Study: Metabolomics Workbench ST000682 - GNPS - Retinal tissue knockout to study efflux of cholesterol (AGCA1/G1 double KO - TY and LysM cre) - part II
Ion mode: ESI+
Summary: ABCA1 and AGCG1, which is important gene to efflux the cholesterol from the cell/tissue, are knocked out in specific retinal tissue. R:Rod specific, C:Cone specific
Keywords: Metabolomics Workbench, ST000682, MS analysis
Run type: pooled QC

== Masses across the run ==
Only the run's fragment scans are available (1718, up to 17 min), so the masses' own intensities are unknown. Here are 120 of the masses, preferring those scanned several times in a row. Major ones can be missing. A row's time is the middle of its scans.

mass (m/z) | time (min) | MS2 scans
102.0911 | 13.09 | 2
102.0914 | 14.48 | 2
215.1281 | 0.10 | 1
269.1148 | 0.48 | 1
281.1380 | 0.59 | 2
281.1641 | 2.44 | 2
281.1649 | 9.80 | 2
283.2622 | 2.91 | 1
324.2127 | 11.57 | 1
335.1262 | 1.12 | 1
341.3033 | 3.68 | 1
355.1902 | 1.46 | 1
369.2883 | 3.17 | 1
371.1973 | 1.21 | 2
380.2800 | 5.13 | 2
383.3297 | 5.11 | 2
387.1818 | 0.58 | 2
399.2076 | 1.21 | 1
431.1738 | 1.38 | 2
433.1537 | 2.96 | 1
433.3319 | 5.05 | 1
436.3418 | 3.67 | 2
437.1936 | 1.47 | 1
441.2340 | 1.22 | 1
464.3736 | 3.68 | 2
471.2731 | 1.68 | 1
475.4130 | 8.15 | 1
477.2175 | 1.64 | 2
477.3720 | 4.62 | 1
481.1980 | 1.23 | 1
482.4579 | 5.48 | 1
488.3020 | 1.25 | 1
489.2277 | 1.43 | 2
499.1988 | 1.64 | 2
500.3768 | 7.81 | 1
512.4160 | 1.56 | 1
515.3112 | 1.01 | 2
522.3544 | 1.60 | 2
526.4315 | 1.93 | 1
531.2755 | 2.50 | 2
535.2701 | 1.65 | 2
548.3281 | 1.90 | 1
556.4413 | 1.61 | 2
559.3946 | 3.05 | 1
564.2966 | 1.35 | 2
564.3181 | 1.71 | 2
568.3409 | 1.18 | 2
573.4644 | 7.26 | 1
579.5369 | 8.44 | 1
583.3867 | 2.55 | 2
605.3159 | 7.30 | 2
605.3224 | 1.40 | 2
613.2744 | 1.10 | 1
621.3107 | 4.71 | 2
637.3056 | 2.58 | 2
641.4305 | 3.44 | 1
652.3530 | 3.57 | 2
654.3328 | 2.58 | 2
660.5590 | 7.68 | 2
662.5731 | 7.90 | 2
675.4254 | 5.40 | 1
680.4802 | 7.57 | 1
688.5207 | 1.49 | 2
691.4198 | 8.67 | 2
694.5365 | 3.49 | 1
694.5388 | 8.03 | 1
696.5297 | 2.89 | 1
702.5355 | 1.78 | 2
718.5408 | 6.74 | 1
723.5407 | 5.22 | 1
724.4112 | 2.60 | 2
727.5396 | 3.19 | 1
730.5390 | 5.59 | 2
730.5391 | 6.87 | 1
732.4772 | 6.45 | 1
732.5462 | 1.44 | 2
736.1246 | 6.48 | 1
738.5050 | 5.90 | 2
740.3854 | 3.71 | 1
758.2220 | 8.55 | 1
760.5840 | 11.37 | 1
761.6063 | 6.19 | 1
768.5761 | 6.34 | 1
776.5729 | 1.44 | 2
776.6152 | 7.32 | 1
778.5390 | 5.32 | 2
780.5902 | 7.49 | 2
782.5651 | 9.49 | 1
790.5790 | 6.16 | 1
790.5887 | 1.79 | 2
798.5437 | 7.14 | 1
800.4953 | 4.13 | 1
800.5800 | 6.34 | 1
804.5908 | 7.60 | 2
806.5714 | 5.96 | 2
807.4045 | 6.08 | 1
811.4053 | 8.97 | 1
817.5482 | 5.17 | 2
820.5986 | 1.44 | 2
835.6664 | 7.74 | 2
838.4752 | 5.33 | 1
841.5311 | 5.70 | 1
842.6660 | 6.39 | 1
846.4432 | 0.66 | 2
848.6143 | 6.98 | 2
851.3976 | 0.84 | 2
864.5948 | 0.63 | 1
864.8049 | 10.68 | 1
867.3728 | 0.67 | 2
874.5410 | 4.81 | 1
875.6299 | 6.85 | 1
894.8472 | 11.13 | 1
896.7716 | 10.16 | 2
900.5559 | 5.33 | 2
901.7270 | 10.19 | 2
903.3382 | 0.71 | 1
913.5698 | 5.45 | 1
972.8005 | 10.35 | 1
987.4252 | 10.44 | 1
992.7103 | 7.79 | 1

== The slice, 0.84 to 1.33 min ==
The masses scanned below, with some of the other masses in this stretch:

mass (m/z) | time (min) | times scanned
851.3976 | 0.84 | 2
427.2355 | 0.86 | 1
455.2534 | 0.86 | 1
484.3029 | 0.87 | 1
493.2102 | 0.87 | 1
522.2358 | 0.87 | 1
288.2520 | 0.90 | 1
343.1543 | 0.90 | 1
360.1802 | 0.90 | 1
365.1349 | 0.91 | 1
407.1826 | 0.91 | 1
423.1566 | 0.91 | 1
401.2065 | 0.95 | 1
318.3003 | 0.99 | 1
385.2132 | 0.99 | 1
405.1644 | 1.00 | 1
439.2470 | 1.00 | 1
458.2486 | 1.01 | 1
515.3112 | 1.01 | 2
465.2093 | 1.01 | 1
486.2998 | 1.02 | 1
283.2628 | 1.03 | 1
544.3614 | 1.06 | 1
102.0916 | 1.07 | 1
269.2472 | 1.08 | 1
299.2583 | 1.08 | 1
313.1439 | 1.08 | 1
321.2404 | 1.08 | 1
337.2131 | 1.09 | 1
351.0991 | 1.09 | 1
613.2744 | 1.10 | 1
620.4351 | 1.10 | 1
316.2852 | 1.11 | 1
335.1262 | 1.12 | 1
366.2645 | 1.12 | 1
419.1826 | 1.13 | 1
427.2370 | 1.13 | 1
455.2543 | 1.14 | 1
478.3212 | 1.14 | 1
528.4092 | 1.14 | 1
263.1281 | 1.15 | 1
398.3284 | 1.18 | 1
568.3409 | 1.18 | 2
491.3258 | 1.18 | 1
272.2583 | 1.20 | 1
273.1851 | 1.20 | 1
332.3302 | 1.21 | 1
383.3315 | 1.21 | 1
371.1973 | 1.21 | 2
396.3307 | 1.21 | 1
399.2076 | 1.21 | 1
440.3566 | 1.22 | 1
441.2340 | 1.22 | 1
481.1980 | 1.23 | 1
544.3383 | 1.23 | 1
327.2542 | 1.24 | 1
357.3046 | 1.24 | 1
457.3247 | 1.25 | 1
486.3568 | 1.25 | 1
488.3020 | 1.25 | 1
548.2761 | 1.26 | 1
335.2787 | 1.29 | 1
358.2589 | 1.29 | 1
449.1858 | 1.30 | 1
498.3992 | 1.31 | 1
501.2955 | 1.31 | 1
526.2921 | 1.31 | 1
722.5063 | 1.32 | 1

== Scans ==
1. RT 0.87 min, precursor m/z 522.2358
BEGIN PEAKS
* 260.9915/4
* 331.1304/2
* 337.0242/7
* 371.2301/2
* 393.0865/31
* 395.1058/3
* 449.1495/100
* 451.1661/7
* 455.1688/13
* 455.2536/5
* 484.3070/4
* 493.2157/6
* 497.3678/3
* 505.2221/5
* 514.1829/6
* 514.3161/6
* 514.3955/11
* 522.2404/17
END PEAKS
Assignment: Tentative formulas, best first: C23H40NO10S+, score 0.08. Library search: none.

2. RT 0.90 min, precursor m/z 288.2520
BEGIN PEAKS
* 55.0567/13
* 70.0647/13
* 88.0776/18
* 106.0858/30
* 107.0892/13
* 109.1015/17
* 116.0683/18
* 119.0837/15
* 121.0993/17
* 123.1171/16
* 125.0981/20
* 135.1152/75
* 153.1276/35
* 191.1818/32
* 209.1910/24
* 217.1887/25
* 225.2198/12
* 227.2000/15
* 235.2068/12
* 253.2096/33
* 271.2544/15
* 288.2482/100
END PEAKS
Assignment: By mass alone: 106.0858 C4H12NO2+, 70.0647 C4H8N+. No confident formula. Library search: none.

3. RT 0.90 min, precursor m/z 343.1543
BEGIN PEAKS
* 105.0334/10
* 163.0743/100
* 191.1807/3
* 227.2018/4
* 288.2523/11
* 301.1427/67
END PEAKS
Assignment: [M+H]+ of C20H22O5; a weak lead is Di(propylene glycol) dibenzoate, CC(COCC(C)OC(=O)c1ccccc1)OC(=O)c1ccccc1 or something close to it. Estimated probability 0.69.
Possible structures for C20H22O5 [M+H]+ (probability): Di(propylene glycol) dibenzoate, CC(COCC(C)OC(=O)c1ccccc1)OC(=O)c1ccccc1: 0.45 | 2-(2-benzoyloxypropoxy)propyl benzoate, CC(COC(=O)c1ccccc1)OCC(C)OC(=O)c1ccccc1: 0.19 | 3-(3-benzoyloxypropoxy)propyl benzoate, O=C(OCCCOCCCOC(=O)c1ccccc1)c1ccccc1: 0.09 | 2-(1-benzoyloxypropan-2-yloxy)propyl benzoate, CC(COC(=O)c1ccccc1)OC(C)COC(=O)c1ccccc1: 0.05 | 3-(2-benzoyloxypropoxy)propyl benzoate, CC(COCCCOC(=O)c1ccccc1)OC(=O)c1ccccc1: 0.03 | other: 0.19
Peaks: 105.0334 C7H5O+ | 163.0743 C10H11O2+ | 301.1427 C18H21O4+ (loss of C2H2O)

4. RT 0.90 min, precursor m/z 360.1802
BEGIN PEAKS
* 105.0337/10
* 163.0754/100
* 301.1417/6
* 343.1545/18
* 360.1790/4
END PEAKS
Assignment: Elutes with scan 3, and the two masses fit one molecule, C20H22O5, as [M+H]+ there and [M+NH4]+ here. [M+NH4]+ of C20H22O5; a weak lead is Di(propylene glycol) dibenzoate, CC(COCC(C)OC(=O)c1ccccc1)OC(=O)c1ccccc1 or something close to it. Estimated probability 0.58.
Possible structures for C20H22O5 [M+NH4]+ (probability): Di(propylene glycol) dibenzoate, CC(COCC(C)OC(=O)c1ccccc1)OC(=O)c1ccccc1: 0.40 | 3-(3-benzoyloxypropoxy)propyl benzoate, O=C(OCCCOCCCOC(=O)c1ccccc1)c1ccccc1: 0.08 | 2-(2-benzoyloxypropoxy)propyl benzoate, CC(COC(=O)c1ccccc1)OCC(C)OC(=O)c1ccccc1: 0.04 | 2-(1-benzoyloxypropan-2-yloxy)propyl benzoate, CC(COC(=O)c1ccccc1)OC(C)COC(=O)c1ccccc1: 0.03 | other: 0.45
Peaks: 105.0337 C7H5O+ | 163.0754 C10H11O2+ | 301.1417 C18H21O4+ (loss of C2H5NO) | 343.1545 C20H23O5+ (loss of NH3) | 360.1790 C20H26NO5+ (precursor)

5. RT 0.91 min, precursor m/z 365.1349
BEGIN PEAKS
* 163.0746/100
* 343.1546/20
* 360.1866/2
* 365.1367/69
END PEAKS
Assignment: Appears at about the same time as scan 3, and the two masses fit one molecule, C20H22O5, as [M+H]+ there and [M+Na]+ here. [M+Na]+ of C20H22O5; a weak lead is Di(propylene glycol) dibenzoate, CC(COCC(C)OC(=O)c1ccccc1)OC(=O)c1ccccc1 or something close to it. Another ion of the same compound would help confirm this. Estimated probability 0.69.
Peaks: 163.0746 C10H11O2+ | 365.1367 C20H22NaO5+ (precursor)

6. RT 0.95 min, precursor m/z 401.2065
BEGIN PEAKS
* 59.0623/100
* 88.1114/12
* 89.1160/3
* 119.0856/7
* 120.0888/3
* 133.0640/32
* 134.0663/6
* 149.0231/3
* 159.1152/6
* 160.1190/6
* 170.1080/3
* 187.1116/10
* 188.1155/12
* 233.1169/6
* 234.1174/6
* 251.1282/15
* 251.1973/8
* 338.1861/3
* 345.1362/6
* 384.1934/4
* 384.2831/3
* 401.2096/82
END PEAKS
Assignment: By mass alone: 119.0856 C9H11+, 88.1114 C5H14N+. No confident formula. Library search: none.

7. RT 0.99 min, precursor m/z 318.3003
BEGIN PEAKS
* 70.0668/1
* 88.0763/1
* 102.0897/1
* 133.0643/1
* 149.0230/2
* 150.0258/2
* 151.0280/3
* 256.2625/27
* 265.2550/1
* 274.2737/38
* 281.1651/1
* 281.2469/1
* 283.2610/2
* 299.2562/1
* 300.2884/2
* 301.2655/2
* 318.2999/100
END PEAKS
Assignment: The ion is C18H40NO3+. Estimated probability 1.00.
Peaks: 256.2625 C16H34NO+ (loss of C2H6O2) | 274.2737 C16H36NO2+ (loss of C2H4O) | 300.2884 C18H38NO2+ (loss of H2O) | 318.2999 C18H40NO3+ (precursor)

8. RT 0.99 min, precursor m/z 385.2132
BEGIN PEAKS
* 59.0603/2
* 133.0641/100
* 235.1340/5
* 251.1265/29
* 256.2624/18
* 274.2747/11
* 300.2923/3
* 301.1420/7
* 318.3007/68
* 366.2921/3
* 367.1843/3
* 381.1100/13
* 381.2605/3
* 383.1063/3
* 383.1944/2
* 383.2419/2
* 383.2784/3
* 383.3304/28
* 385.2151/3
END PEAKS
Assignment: Ion formula probably C22H29N2O4+. Some main peaks are unassigned, so the spectrum may be mixed.

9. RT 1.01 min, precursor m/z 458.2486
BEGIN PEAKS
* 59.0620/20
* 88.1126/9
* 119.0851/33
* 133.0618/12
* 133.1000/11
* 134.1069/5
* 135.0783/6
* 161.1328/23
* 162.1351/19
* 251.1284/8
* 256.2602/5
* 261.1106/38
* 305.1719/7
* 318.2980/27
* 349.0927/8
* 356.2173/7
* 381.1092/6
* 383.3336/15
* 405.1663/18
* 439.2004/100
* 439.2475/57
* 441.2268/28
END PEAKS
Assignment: By mass alone: 161.1328 C12H17+, 119.0851 C9H11+, 88.1126 C5H14N+. No confident formula. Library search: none.

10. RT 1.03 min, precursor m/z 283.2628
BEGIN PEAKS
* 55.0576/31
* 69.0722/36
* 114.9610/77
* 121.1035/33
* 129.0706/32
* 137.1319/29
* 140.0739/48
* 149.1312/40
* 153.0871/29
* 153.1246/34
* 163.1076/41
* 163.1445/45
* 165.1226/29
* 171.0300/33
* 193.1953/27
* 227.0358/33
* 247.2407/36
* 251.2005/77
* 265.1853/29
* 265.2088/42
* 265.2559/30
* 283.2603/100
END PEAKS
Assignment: Mass differences fit 2 H2O to 247.2407. By mass alone: 137.1319 C10H17+. No confident formula. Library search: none.

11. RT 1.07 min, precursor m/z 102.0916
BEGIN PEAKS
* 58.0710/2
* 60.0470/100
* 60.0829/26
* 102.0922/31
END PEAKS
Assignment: Ion formula probably C5H12NO+. Some main peaks are unassigned, so the spectrum may be mixed.

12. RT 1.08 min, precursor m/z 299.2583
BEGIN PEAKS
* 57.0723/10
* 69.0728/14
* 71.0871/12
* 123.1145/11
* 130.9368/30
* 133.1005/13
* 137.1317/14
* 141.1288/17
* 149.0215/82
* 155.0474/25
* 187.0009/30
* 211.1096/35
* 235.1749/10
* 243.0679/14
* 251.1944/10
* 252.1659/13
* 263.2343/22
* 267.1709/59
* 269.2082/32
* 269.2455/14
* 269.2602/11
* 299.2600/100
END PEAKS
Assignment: Ion formula probably C18H35O3+. Another ion of the same compound would help confirm this. Some main peaks are unassigned, so the spectrum may be mixed.

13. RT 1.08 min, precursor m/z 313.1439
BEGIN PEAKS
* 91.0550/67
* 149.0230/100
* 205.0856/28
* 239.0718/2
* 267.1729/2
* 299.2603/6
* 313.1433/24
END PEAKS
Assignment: Likely Benzyl butyl phthalate, CCCCOC(=O)c1ccccc1C(=O)OCc1ccccc1 or a close isomer (C19H20O4, [M+H]+). Estimated probability 0.81. Likely class: Benzene and substituted derivatives.
Possible structures for C19H20O4 [M+H]+ (probability): Benzyl butyl phthalate, CCCCOC(=O)c1ccccc1C(=O)OCc1ccccc1: 0.45 | other: 0.55
Peaks: 91.0550 C7H7+ | 149.0230 C8H5O3+ | 205.0856 C12H13O3+ | 313.1433 C19H21O4+ (precursor)

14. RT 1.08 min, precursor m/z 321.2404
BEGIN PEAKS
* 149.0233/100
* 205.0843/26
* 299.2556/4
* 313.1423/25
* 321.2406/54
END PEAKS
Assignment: The ion is C18H34NaO3+. Another ion of the same compound would help confirm this.

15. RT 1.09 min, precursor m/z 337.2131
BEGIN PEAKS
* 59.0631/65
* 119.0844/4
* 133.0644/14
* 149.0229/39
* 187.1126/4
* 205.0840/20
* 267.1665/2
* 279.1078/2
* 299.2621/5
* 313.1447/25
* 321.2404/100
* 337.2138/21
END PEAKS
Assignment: Ion formula probably C18H34KO3+. Another ion of the same compound would help confirm this. Some main peaks are unassigned, so the spectrum may be mixed.

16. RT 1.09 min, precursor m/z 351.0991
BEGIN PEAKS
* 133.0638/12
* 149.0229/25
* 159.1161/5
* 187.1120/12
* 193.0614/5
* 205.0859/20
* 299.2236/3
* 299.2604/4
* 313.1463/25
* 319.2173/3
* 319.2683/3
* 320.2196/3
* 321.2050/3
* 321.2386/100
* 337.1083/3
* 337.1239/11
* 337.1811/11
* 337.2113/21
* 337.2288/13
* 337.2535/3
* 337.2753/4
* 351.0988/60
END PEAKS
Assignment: Appears at about the same time as scan 13, and the two masses fit one molecule, C19H20O4, as [M+H]+ there and [M+K]+ here. The ion is then C19H20KO4+.

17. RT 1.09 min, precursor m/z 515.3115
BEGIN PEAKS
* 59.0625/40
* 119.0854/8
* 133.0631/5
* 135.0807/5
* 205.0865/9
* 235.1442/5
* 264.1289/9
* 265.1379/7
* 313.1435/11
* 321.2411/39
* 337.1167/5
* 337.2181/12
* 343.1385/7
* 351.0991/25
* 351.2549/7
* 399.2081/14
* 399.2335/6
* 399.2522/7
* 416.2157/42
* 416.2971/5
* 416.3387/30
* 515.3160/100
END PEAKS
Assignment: By mass alone: 135.0807 C9H11O+, 119.0854 C9H11+. No confident formula. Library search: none.

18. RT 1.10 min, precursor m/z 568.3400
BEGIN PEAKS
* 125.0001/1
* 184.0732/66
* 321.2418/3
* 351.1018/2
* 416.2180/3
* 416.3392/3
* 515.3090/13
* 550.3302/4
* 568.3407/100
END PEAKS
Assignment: Probably LPC 22:6, C30H50NO7P, as [M+H]+. Estimated probability 0.71.
Peaks: 184.0732 C5H15NO4P+ | 416.2180 C20H35NO6P+ | 550.3302 C30H49NO6P+ (loss of H2O) | 568.3407 C30H51NO7P+ (precursor)

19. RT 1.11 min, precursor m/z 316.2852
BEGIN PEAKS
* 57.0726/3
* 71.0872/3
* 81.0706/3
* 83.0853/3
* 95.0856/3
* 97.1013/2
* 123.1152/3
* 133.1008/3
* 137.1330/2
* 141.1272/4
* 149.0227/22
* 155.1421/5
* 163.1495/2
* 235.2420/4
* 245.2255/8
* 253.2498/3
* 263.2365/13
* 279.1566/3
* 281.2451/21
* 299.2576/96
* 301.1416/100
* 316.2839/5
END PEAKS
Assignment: Ion C18H38NO3+, likely [M+NH4]+ of C18H34O3; structure open.

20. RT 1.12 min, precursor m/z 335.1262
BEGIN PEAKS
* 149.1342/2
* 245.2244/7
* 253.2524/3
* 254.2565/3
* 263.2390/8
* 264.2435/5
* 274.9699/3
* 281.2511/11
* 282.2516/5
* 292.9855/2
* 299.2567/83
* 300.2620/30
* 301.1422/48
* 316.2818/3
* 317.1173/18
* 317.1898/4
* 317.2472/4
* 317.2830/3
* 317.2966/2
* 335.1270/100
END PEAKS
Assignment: Comes out with scan 13, and the two masses fit one molecule, C19H20O4, as [M+H]+ there and [M+Na]+ here. That would make the ion C19H20NaO4+.

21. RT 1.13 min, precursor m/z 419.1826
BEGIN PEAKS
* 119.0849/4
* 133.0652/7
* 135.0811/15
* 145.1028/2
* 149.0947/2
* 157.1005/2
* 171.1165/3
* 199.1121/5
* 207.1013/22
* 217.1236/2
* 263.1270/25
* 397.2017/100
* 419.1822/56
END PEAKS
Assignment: Ion formula probably C24H28NaO5+.

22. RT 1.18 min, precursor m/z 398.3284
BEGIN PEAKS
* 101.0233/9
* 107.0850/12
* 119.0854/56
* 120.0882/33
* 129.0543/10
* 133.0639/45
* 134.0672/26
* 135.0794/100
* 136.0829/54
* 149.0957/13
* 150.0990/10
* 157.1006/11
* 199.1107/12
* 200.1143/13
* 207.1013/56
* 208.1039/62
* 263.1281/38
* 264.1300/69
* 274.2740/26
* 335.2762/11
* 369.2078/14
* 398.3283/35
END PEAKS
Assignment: Ion formula probably C23H44NO4+. Estimated probability 0.57.
Peaks: 101.0233 C4H5O3+ | 107.0850 C8H11+ | 119.0854 C9H11+ | 129.0543 C6H9O3+ | 133.0639 C9H9O+ | 135.0794 C9H11O+ | 149.0957 C10H13O+ | 157.1006 C12H13+ | 199.1107 C14H15O+ | 207.1013 C12H15O3+ | 274.2740 C16H36NO2+ | 398.3283 C23H44NO4+ (precursor)

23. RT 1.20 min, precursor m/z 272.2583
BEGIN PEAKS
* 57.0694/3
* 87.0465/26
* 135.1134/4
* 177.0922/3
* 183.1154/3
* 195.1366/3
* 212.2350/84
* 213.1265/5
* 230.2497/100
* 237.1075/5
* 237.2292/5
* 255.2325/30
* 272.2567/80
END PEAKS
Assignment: Ion formula probably C16H34NO2+. This spectrum alone may not be enough to confirm it.

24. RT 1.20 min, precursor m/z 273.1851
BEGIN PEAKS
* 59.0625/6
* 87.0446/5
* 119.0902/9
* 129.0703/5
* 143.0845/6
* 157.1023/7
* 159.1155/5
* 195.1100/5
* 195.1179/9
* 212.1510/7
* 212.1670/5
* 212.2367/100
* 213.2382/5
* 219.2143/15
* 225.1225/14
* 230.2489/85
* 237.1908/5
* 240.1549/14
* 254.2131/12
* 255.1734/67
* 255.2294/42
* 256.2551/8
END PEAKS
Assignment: Mass differences fit H2O to 255.1734. By mass alone: 129.0703 C10H9+, 87.0446 C4H7O2+. No confident formula. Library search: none.

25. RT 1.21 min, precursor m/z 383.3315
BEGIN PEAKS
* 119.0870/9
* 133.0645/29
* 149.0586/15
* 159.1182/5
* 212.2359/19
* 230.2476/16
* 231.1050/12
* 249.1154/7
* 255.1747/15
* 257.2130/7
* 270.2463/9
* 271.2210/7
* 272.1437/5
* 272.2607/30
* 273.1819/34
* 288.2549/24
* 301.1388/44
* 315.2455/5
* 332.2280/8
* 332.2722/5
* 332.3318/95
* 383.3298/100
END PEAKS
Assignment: Ion formula probably C27H43O+. Some main peaks are unassigned, so the spectrum may be mixed.

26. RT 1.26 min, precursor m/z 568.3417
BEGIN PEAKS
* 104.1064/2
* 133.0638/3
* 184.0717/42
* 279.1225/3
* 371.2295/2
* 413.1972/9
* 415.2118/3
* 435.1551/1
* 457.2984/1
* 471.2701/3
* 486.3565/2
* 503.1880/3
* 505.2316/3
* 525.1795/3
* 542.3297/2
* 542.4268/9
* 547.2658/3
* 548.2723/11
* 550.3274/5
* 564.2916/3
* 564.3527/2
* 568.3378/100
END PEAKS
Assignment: lysophosphatidylcholine; LPC 22:6; C30H50NO7P; [M+H]+.
Peaks: 104.1064 C5H14NO+ | 133.0638 C9H9O+ | 413.1972 C20H32NO6P+• | 486.3565 C30H48NO4+ (loss of H3O3P) | 550.3274 C30H49NO6P+ (loss of H2O) | 568.3378 C30H51NO7P+ (precursor)

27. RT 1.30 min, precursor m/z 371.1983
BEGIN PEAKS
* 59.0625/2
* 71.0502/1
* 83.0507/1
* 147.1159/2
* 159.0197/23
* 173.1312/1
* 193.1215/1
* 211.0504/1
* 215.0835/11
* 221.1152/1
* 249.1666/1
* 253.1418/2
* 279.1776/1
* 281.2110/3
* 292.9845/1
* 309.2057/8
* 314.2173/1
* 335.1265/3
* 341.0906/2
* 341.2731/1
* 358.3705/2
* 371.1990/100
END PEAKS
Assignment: Tentative formulas, best first: C19H32O5P+, score 0.17. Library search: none.

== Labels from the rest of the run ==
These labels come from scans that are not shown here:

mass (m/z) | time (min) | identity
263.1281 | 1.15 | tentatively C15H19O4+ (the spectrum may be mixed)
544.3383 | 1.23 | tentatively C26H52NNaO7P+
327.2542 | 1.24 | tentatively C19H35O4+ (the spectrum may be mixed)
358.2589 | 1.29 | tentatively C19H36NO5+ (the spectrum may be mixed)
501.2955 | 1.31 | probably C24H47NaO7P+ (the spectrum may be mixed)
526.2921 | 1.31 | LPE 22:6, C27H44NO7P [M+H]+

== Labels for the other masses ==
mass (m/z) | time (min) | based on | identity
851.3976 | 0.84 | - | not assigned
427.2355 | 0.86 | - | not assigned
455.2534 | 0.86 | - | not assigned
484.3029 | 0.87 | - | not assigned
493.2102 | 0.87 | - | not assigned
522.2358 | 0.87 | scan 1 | not assigned
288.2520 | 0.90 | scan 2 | not assigned
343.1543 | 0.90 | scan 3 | tentatively Di(propylene glycol) dibenzoate or an isomer, C20H22O5 [M+H]+, usually a lab contaminant
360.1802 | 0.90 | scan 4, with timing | probably [M+NH4]+ of the molecule that gives 343.1543 (tentatively Di(propylene glycol) dibenzoate or an isomer), usually a lab contaminant
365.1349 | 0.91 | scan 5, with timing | probably [M+Na]+ of the molecule that gives 343.1543 (tentatively Di(propylene glycol) dibenzoate or an isomer), usually a lab contaminant
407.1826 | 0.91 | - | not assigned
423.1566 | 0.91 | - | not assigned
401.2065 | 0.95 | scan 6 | not assigned
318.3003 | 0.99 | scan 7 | C18H40NO3+
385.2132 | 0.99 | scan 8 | tentatively C22H29N2O4+ (the spectrum may be mixed)
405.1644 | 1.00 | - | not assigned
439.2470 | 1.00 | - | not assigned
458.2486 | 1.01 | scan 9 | not assigned
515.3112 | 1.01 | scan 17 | not assigned
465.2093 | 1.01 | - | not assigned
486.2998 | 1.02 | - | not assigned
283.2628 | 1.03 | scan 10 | not assigned
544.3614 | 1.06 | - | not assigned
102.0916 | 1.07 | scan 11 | tentatively C5H12NO+ (the spectrum may be mixed)
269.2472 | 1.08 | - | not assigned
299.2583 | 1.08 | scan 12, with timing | probably [M+H]+ of the molecule that gives 316.2852 (C18H34O3)
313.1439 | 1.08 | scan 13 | likely Benzyl butyl phthalate or an isomer, C19H20O4 [M+H]+, usually a lab contaminant
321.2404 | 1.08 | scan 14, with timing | probably [M+Na]+ of the molecule that gives 316.2852 (C18H34O3)
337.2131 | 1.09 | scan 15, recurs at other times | tentatively C18H34KO3+ (the spectrum may be mixed) (perhaps background, or a peak's tail)
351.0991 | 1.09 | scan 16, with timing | probably [M+K]+ of the molecule that gives 313.1439 (likely Benzyl butyl phthalate or an isomer), usually a lab contaminant
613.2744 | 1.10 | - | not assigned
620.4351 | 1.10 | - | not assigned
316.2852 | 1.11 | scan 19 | probably C18H34O3 [M+NH4]+
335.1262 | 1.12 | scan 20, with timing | probably [M+Na]+ of the molecule that gives 313.1439 (likely Benzyl butyl phthalate or an isomer), usually a lab contaminant
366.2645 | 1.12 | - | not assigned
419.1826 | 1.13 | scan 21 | tentatively C24H28NaO5+
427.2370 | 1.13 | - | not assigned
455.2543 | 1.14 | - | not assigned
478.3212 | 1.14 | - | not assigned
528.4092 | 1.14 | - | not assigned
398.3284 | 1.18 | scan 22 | tentatively C23H44NO4+
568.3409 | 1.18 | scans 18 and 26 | likely LPC 22:6, C30H50NO7P [M+H]+
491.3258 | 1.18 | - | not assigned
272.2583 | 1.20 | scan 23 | tentatively C16H34NO2+
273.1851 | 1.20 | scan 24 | not assigned
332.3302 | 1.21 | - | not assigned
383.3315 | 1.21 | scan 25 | tentatively C27H43O+ (the spectrum may be mixed)
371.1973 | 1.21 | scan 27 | not assigned
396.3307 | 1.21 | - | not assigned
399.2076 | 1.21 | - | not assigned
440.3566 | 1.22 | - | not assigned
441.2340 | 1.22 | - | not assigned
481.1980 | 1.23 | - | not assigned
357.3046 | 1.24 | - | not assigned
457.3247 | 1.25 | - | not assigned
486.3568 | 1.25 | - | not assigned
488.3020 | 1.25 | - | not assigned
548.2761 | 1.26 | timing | probably [M+Na]+ of the molecule that gives 526.2921 (LPE 22:6)
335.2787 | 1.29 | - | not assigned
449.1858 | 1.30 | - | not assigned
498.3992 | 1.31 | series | probably an ethoxylated polymer, in a series with steps of C2H4O
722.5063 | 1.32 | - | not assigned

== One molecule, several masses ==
- At 0.90 min, 3 masses probably come from one molecule, tentatively Di(propylene glycol) dibenzoate or an isomer (C20H22O5), usually a lab contaminant: 343.1543 [M+H]+, 365.1349 [M+Na]+ and 360.1802 [M+NH4]+.
- At 1.08 min, 3 masses probably come from one molecule, likely Benzyl butyl phthalate or an isomer (C19H20O4), usually a lab contaminant: 313.1439 [M+H]+, 335.1262 [M+Na]+ and 351.0991 [M+K]+.
- At 1.11 min, 3 masses probably come from one molecule, C18H34O3: 316.2852 [M+NH4]+, 299.2583 [M+H]+ and 321.2404 [M+Na]+.
- At 1.31 min, 2 masses probably come from one molecule, LPE 22:6 (C27H44NO7P): 526.2921 [M+H]+ and 548.2761 [M+Na]+.